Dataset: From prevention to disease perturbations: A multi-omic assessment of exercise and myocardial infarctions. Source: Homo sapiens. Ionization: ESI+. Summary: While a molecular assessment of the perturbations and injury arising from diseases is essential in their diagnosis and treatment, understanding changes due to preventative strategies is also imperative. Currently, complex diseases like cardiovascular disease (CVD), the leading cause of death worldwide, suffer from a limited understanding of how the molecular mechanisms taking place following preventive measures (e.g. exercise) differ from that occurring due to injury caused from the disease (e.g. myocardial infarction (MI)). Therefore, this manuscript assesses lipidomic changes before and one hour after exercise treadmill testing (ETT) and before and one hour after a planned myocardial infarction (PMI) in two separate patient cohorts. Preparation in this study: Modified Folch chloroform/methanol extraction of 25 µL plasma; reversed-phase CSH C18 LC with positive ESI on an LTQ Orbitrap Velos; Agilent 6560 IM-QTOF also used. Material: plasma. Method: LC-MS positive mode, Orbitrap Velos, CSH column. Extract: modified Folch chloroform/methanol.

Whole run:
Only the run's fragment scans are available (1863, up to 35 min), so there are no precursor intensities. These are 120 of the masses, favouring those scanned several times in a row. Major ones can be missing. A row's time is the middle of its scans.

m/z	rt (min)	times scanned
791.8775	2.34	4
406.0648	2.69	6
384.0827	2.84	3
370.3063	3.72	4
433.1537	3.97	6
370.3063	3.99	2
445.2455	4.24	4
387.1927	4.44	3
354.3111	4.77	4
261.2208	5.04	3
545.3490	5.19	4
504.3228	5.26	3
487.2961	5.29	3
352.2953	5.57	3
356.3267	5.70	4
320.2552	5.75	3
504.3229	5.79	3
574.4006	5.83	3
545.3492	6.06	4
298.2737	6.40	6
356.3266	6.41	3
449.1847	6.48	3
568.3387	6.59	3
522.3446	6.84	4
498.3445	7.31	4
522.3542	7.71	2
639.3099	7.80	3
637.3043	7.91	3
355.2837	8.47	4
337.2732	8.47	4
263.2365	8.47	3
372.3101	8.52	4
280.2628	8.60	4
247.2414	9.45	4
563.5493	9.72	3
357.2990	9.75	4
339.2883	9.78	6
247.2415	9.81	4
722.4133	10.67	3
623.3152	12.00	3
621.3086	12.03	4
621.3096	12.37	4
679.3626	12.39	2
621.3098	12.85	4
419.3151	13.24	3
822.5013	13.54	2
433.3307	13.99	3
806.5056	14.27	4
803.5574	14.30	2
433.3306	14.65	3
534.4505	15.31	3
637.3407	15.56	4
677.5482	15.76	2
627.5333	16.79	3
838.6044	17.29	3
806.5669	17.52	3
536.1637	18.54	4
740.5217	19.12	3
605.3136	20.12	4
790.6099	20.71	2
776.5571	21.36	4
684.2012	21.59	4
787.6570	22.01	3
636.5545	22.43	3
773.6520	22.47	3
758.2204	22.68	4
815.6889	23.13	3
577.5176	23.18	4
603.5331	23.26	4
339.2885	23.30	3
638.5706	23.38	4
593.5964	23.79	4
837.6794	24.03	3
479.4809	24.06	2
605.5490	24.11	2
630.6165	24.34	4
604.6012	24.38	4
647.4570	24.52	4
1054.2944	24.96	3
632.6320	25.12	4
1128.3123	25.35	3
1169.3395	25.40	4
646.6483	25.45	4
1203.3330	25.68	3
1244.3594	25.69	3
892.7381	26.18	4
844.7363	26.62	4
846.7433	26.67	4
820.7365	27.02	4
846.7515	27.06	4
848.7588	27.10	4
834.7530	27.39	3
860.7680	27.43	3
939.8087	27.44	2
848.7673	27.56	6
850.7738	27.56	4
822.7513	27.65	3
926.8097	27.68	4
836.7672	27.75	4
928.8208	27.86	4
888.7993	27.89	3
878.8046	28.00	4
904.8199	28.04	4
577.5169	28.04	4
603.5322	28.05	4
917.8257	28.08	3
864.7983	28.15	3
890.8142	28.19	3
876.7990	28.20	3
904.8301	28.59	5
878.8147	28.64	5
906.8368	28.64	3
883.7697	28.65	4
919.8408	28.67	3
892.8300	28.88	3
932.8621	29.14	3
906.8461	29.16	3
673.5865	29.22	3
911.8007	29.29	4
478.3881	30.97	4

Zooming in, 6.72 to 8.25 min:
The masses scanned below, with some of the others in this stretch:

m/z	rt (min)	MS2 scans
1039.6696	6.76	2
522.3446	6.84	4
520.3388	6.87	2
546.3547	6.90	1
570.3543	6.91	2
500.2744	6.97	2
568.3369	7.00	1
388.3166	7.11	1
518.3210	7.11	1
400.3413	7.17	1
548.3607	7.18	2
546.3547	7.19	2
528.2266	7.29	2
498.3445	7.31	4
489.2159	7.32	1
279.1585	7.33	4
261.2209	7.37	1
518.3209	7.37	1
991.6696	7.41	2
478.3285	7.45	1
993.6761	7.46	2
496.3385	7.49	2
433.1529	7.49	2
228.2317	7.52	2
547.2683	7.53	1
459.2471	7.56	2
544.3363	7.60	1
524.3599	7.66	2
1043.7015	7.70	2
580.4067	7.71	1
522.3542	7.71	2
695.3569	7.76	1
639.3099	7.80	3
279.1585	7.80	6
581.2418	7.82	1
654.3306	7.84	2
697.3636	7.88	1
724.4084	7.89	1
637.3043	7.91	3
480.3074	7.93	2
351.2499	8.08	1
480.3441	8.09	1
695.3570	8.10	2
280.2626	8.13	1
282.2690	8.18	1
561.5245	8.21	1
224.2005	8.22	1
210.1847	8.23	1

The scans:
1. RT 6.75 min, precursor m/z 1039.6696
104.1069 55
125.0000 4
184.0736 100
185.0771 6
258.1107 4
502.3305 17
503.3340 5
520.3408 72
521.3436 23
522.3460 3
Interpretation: Ion formula probably C52H101N2O14P2+. (p = 0.84). Likely class: Glycerophospholipids.
Peak formulas, by exact mass: 184.0736 = C5H15NO4P+; 104.1069 = C5H14NO+

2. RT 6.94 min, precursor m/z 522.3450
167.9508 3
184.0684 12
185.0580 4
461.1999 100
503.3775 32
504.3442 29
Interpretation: Composition C26H51NO7P+; not identified further. What was isolated is the M+2 isotope of that ion.

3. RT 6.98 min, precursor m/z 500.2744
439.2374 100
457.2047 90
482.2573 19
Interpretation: Composition C23H44NNaO7P+; not identified further. A better scan would help confirm this. Much of the strong signal is not assigned to this ion.

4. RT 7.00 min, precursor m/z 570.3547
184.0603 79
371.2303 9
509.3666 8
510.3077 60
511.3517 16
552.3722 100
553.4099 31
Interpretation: Composition C30H53NO7P+; not identified further. A better scan would help confirm this.

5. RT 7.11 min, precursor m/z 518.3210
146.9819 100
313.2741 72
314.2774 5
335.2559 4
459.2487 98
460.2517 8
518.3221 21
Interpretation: Tentatively the lipid LPC 16:0 (C24H50NO7P, [M+Na]+). (p = 0.64).
Peak formulas, by exact mass: 518.3221 = C24H50NNaO7P+ precursor; 459.2487 = C21H41NaO7P+ (loss of C3H9N); 313.2741 = C19H37O3+; 146.9819 = C2H5NaO4P+

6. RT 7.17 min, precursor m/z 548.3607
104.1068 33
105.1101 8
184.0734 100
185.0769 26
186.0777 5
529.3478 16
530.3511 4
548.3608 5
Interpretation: Tentatively the lipid LPC 20:3 (C28H52NO7P, [M+H]+). What was isolated is the M+2 isotope of that ion. (p = 0.61)

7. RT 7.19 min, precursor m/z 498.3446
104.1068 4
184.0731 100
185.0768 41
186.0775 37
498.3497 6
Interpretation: Ion formula probably C24H51NO7P+. What was isolated is the M+2 isotope of that ion. (p = 0.73)

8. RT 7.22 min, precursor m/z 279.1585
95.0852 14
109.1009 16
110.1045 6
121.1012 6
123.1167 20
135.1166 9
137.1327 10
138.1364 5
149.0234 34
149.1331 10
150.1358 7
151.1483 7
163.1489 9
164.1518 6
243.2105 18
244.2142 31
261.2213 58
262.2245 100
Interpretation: Ion C16H23O4+, likely [M+H]+ of C16H22O4; structure open.

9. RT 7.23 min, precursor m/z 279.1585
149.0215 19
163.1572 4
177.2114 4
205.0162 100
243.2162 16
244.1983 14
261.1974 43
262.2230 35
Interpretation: Composition C16H23O4+; not identified further. A better scan would help confirm this. Much of the strong signal is not assigned to this ion.

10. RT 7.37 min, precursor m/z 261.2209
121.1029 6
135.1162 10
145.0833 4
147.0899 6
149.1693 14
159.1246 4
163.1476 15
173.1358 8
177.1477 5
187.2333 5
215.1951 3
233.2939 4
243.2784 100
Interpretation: Fragments with one fitting formula: 163.1476 C12H19+, 135.1162 C10H15+.

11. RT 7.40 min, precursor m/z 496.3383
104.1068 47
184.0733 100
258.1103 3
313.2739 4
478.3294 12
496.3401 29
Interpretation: LPC 16:0, C24H50NO7P, [M+H]+; lysophosphatidylcholine by its class-specific fragments.
Peak formulas, by exact mass: 496.3401 = C24H51NO7P+ precursor; 478.3294 = C24H49NO6P+ (loss of H2O); 313.2739 = C19H37O3+; 184.0733 = C5H15NO4P+; 104.1068 = C5H14NO+

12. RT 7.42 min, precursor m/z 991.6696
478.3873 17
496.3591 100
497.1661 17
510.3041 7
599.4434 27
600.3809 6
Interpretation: Comes out with scan 11, and the two masses fit one molecule, C24H50NO7P, as [M+H]+ there and [2M+H]+ here. The ion is then C48H101N2O14P2+.
Peak formulas, by exact mass: 600.3809 = C28H60NO8P2+; 478.3873 = C29H52NO4+

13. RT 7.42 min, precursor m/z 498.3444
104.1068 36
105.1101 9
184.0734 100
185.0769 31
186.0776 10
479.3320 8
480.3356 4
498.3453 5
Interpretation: Ion formula probably C24H51NO7P+. What was isolated is the M+2 isotope of that ion. (p = 0.54)

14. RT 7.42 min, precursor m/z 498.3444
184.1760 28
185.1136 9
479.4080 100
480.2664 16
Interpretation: Ion formula probably C24H51NO7P+. What was isolated is the M+2 isotope of that ion.

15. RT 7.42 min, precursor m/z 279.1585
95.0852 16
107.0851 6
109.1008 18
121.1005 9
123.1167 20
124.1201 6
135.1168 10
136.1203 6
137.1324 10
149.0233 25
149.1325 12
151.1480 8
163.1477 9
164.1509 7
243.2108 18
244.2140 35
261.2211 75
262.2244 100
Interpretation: Ion C16H23O4+, likely [M+H]+ of C16H22O4; structure open.

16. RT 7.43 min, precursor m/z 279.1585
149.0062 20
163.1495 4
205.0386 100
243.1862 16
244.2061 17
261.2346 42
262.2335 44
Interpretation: Composition C16H23O4+; not identified further. A better scan would help confirm this. Much of the strong signal is not assigned to this ion.

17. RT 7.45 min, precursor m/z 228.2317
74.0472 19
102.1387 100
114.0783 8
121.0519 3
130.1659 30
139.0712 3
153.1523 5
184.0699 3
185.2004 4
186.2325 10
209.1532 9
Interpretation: Composition C14H30NO+; not identified further. A better scan would help confirm this.

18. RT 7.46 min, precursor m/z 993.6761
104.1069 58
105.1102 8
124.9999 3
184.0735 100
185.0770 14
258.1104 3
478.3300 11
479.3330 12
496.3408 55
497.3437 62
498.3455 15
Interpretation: Ion formula probably C48H101N2O14P2+. What was isolated is the M+2 isotope of that ion. (p = 0.84)

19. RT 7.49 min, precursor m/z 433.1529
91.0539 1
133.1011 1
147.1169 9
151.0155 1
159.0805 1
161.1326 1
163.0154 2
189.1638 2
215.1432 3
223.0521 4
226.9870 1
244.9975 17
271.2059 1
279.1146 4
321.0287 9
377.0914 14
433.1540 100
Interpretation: Mass differences fit C4H8 to 377.0914. Fragments with one fitting formula: 161.1326 C12H17+, 147.1169 C11H15+. Formula candidates: C19H31O7P2+ 0.45; C24H27NaO4P+ 0.14.

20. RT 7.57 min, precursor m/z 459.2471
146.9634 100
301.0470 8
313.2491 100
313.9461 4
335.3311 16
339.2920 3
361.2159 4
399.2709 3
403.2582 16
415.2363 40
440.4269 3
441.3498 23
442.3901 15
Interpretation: Ion formula probably C21H41NaO7P+. A better scan would help confirm this.

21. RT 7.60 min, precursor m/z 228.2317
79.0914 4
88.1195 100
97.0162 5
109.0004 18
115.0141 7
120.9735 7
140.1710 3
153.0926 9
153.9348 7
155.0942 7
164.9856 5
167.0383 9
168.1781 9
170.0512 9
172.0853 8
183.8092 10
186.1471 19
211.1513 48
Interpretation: Ion formula probably C14H30NO+. A better scan would help confirm this. Much of the strong signal is not assigned to this ion.

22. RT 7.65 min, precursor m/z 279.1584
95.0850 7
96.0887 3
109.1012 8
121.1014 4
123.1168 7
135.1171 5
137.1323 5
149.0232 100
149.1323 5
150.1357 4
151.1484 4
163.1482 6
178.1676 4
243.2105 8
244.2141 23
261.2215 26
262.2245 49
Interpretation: Ion C16H23O4+, likely [M+H]+ of C16H22O4; structure open. (p = 0.84). Likely class: Benzene and substituted derivatives.
Ranked candidates for C16H22O4 [M+H]+: Dibutyl phthalate, CCCCOC(=O)c1ccccc1C(=O)OCCCC: 14%; Diisobutyl phthalate, CC(C)COC(=O)c1ccccc1C(=O)OCC(C)C: 11%; MEHP, CCCCC(CC)COC(=O)c1ccccc1C(=O)O: 4%; Octyl hydrogen phthalate, CCCCCCCCOC(=O)c1ccccc1C(=O)O: 3%; something else: 68%
Peak formulas, by exact mass: 163.1482 = C12H19+; 149.1323 = C11H17+; 149.0232 = C8H5O3+; 137.1323 = C10H17+; 135.1171 = C10H15+; 123.1168 = C9H15+; 109.1012 = C8H13+; 95.0850 = C7H11+

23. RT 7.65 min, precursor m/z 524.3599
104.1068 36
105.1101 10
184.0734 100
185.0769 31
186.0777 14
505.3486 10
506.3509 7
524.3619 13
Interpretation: Ion formula probably C26H53NO7P+. What was isolated is the M+2 isotope of that ion. (p = 0.76)

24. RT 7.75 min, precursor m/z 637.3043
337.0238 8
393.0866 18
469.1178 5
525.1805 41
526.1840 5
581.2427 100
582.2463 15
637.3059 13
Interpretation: Ion formula probably C33H51O8P2+. (p = 0.58).
Ranked candidates for C33H50O8P2 [M+H]+: CC(C)(C)c1ccc(OP2(=O)OCC3(CO2)COP(=O)(Oc2ccc(C(C)(C)C)cc2C(C)(C)C)OC3)c(C(C)(C)C)c1: 47%; something else: 53%
Peak formulas, by exact mass: 637.3059 = C33H51O8P2+ precursor; 581.2427 = C29H43O8P2+ (loss of C4H8); 525.1805 = C25H35O8P2+; 469.1178 = C21H27O8P2+; 393.0866 = C15H23O8P2+; 337.0238 = C11H15O8P2+

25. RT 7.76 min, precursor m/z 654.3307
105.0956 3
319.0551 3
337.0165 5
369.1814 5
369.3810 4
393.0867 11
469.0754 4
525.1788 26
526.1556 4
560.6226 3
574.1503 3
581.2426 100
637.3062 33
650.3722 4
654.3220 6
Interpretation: Ion formula probably C33H54NO8P2+. (p = 0.58).
Ranked candidates for C33H50O8P2 [M+NH4]+: CC(C)(C)c1ccc(OP2(=O)OCC3(CO2)COP(=O)(Oc2ccc(C(C)(C)C)cc2C(C)(C)C)OC3)c(C(C)(C)C)c1: 33%; something else: 67%
Peak formulas, by exact mass: 637.3062 = C33H51O8P2+ (loss of NH3); 581.2426 = C29H43O8P2+ (loss of C4H11N); 525.1788 = C25H35O8P2+; 393.0867 = C15H23O8P2+; 369.1814 = C19H30O5P+; 337.0165 = C18H11O3P2+

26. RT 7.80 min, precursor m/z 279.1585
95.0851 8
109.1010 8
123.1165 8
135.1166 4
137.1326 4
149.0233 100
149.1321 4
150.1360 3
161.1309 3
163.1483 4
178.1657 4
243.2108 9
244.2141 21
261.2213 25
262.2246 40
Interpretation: Tentatively Dibutyl phthalate, CCCCOC(=O)c1ccccc1C(=O)OCCCC or a related isomer (C16H22O4, [M+H]+). A better scan would help confirm this. (p = 0.52).
Peak formulas, by exact mass: 163.1483 = C12H19+; 149.0233 = C8H5O3+; 137.1326 = C10H17+; 123.1165 = C9H15+; 109.1010 = C8H13+; 95.0851 = C7H11+

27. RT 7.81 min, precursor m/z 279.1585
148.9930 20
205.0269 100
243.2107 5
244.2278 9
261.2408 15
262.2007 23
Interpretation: Composition C16H23O4+; not identified further. A better scan would help confirm this. Much of the strong signal is not assigned to this ion.

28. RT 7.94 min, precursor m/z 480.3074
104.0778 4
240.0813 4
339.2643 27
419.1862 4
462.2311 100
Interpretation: Ion formula probably C23H47NO7P+. Much of the strong signal is not assigned to this ion.

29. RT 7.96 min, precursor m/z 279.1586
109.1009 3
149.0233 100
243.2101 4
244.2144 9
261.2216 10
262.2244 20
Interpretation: Ion C16H23O4+, likely [M+H]+ of C16H22O4; structure open. A better scan would help confirm this. (p = 0.87).
Ranked candidates for C16H22O4 [M+H]+: Dibutyl phthalate, CCCCOC(=O)c1ccccc1C(=O)OCCCC: 11%; Diisobutyl phthalate, CC(C)COC(=O)c1ccccc1C(=O)OCC(C)C: 6%; something else: 83%
Peak formulas, by exact mass: 149.0233 = C8H5O3+

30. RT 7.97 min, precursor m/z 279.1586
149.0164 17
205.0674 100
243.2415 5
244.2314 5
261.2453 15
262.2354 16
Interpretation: Composition C16H23O4+; not identified further. A better scan would help confirm this. Much of the strong signal is not assigned to this ion.

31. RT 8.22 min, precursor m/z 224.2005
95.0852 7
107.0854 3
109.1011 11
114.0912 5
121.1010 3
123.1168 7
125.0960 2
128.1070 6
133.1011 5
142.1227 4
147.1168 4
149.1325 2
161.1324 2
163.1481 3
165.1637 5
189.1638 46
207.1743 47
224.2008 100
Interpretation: Tentatively the lipid FA 14:2 amide (C14H25NO, [M+H]+). (p = 0.72).
Peak formulas, by exact mass: 224.2008 = C14H26NO+ precursor; 207.1743 = C14H23O+ (loss of NH3); 189.1638 = C14H21+ (loss of H2O + NH3); 165.1637 = C12H21+ (loss of C2H5NO); 163.1481 = C12H19+ (loss of C2H7NO); 161.1324 = C12H17+; 149.1325 = C11H17+ (loss of C3H9NO); 147.1168 = C11H15+; 142.1227 = C8H16NO+ (loss of C6H10); 128.1070 = C7H14NO+ (loss of C7H12); 125.0960 = C8H13O+ (loss of C6H13N); 123.1168 = C9H15+; 121.1010 = C9H13+; 114.0912 = C6H12NO+; 109.1011 = C8H13+; 107.0854 = C8H11+; 95.0852 = C7H11+

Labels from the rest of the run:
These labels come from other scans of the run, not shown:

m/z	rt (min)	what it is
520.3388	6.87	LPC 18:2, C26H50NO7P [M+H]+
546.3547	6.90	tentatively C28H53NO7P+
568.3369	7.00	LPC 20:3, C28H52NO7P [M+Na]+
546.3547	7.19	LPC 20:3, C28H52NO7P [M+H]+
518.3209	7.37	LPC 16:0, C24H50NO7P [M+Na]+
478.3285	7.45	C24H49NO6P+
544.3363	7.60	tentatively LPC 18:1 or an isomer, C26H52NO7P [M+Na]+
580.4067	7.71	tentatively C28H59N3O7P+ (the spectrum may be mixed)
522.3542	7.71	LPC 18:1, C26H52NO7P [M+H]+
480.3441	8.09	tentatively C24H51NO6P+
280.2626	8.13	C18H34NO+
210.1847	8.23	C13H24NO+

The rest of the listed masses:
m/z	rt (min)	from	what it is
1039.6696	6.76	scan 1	tentatively C52H101N2O14P2+
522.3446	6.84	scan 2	perhaps an isotope peak of C26H51NO7P+
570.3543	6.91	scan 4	probably C30H53NO7P+
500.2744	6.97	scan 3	probably C23H44NNaO7P+ (the spectrum may be mixed)
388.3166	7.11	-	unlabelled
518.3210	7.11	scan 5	tentatively LPC 16:0, C24H50NO7P [M+Na]+
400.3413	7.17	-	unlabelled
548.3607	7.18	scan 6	perhaps an isotope peak of C28H53NO7P+
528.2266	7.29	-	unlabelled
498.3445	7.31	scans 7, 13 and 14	perhaps an isotope peak of C24H51NO7P+
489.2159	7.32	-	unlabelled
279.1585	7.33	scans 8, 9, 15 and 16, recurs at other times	probably C16H22O4 [M+H]+ (perhaps background, or a peak's tail)
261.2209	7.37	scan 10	unlabelled
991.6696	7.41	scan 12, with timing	probably [2M+H]+ of the molecule that gives 496.3385 (LPC 16:0)
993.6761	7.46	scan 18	perhaps an isotope peak of C48H101N2O14P2+
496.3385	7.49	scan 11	LPC 16:0, C24H50NO7P [M+H]+
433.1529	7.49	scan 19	unlabelled
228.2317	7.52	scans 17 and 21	probably C14H30NO+
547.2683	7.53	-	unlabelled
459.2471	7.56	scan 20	tentatively C21H41NaO7P+
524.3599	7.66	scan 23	perhaps an isotope peak of C26H53NO7P+
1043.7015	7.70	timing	probably [2M+H]+ of the molecule that gives 522.3542 (LPC 18:1)
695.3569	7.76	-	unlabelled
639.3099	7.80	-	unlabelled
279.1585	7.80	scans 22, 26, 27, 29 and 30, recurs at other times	tentatively Dibutyl phthalate or an isomer, C16H22O4 [M+H]+, usually a lab contaminant (perhaps background, or a peak's tail)
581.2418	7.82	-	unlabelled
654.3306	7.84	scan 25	tentatively C33H54NO8P2+
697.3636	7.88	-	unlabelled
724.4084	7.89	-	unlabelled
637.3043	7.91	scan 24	tentatively C33H51O8P2+
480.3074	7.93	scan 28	tentatively C23H47NO7P+ (the spectrum may be mixed)
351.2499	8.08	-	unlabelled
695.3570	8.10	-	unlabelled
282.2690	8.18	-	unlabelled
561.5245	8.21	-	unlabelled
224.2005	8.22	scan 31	tentatively FA 14:2 amide, C14H25NO [M+H]+

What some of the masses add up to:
- At 7.49 min, 2 masses probably come from one molecule, LPC 16:0 (C24H50NO7P): 496.3385 [M+H]+ and 991.6696 [2M+H]+.
- At 7.71 min, 2 masses probably come from one molecule, LPC 18:1 (C26H52NO7P): 522.3542 [M+H]+ and 1043.7015 [2M+H]+.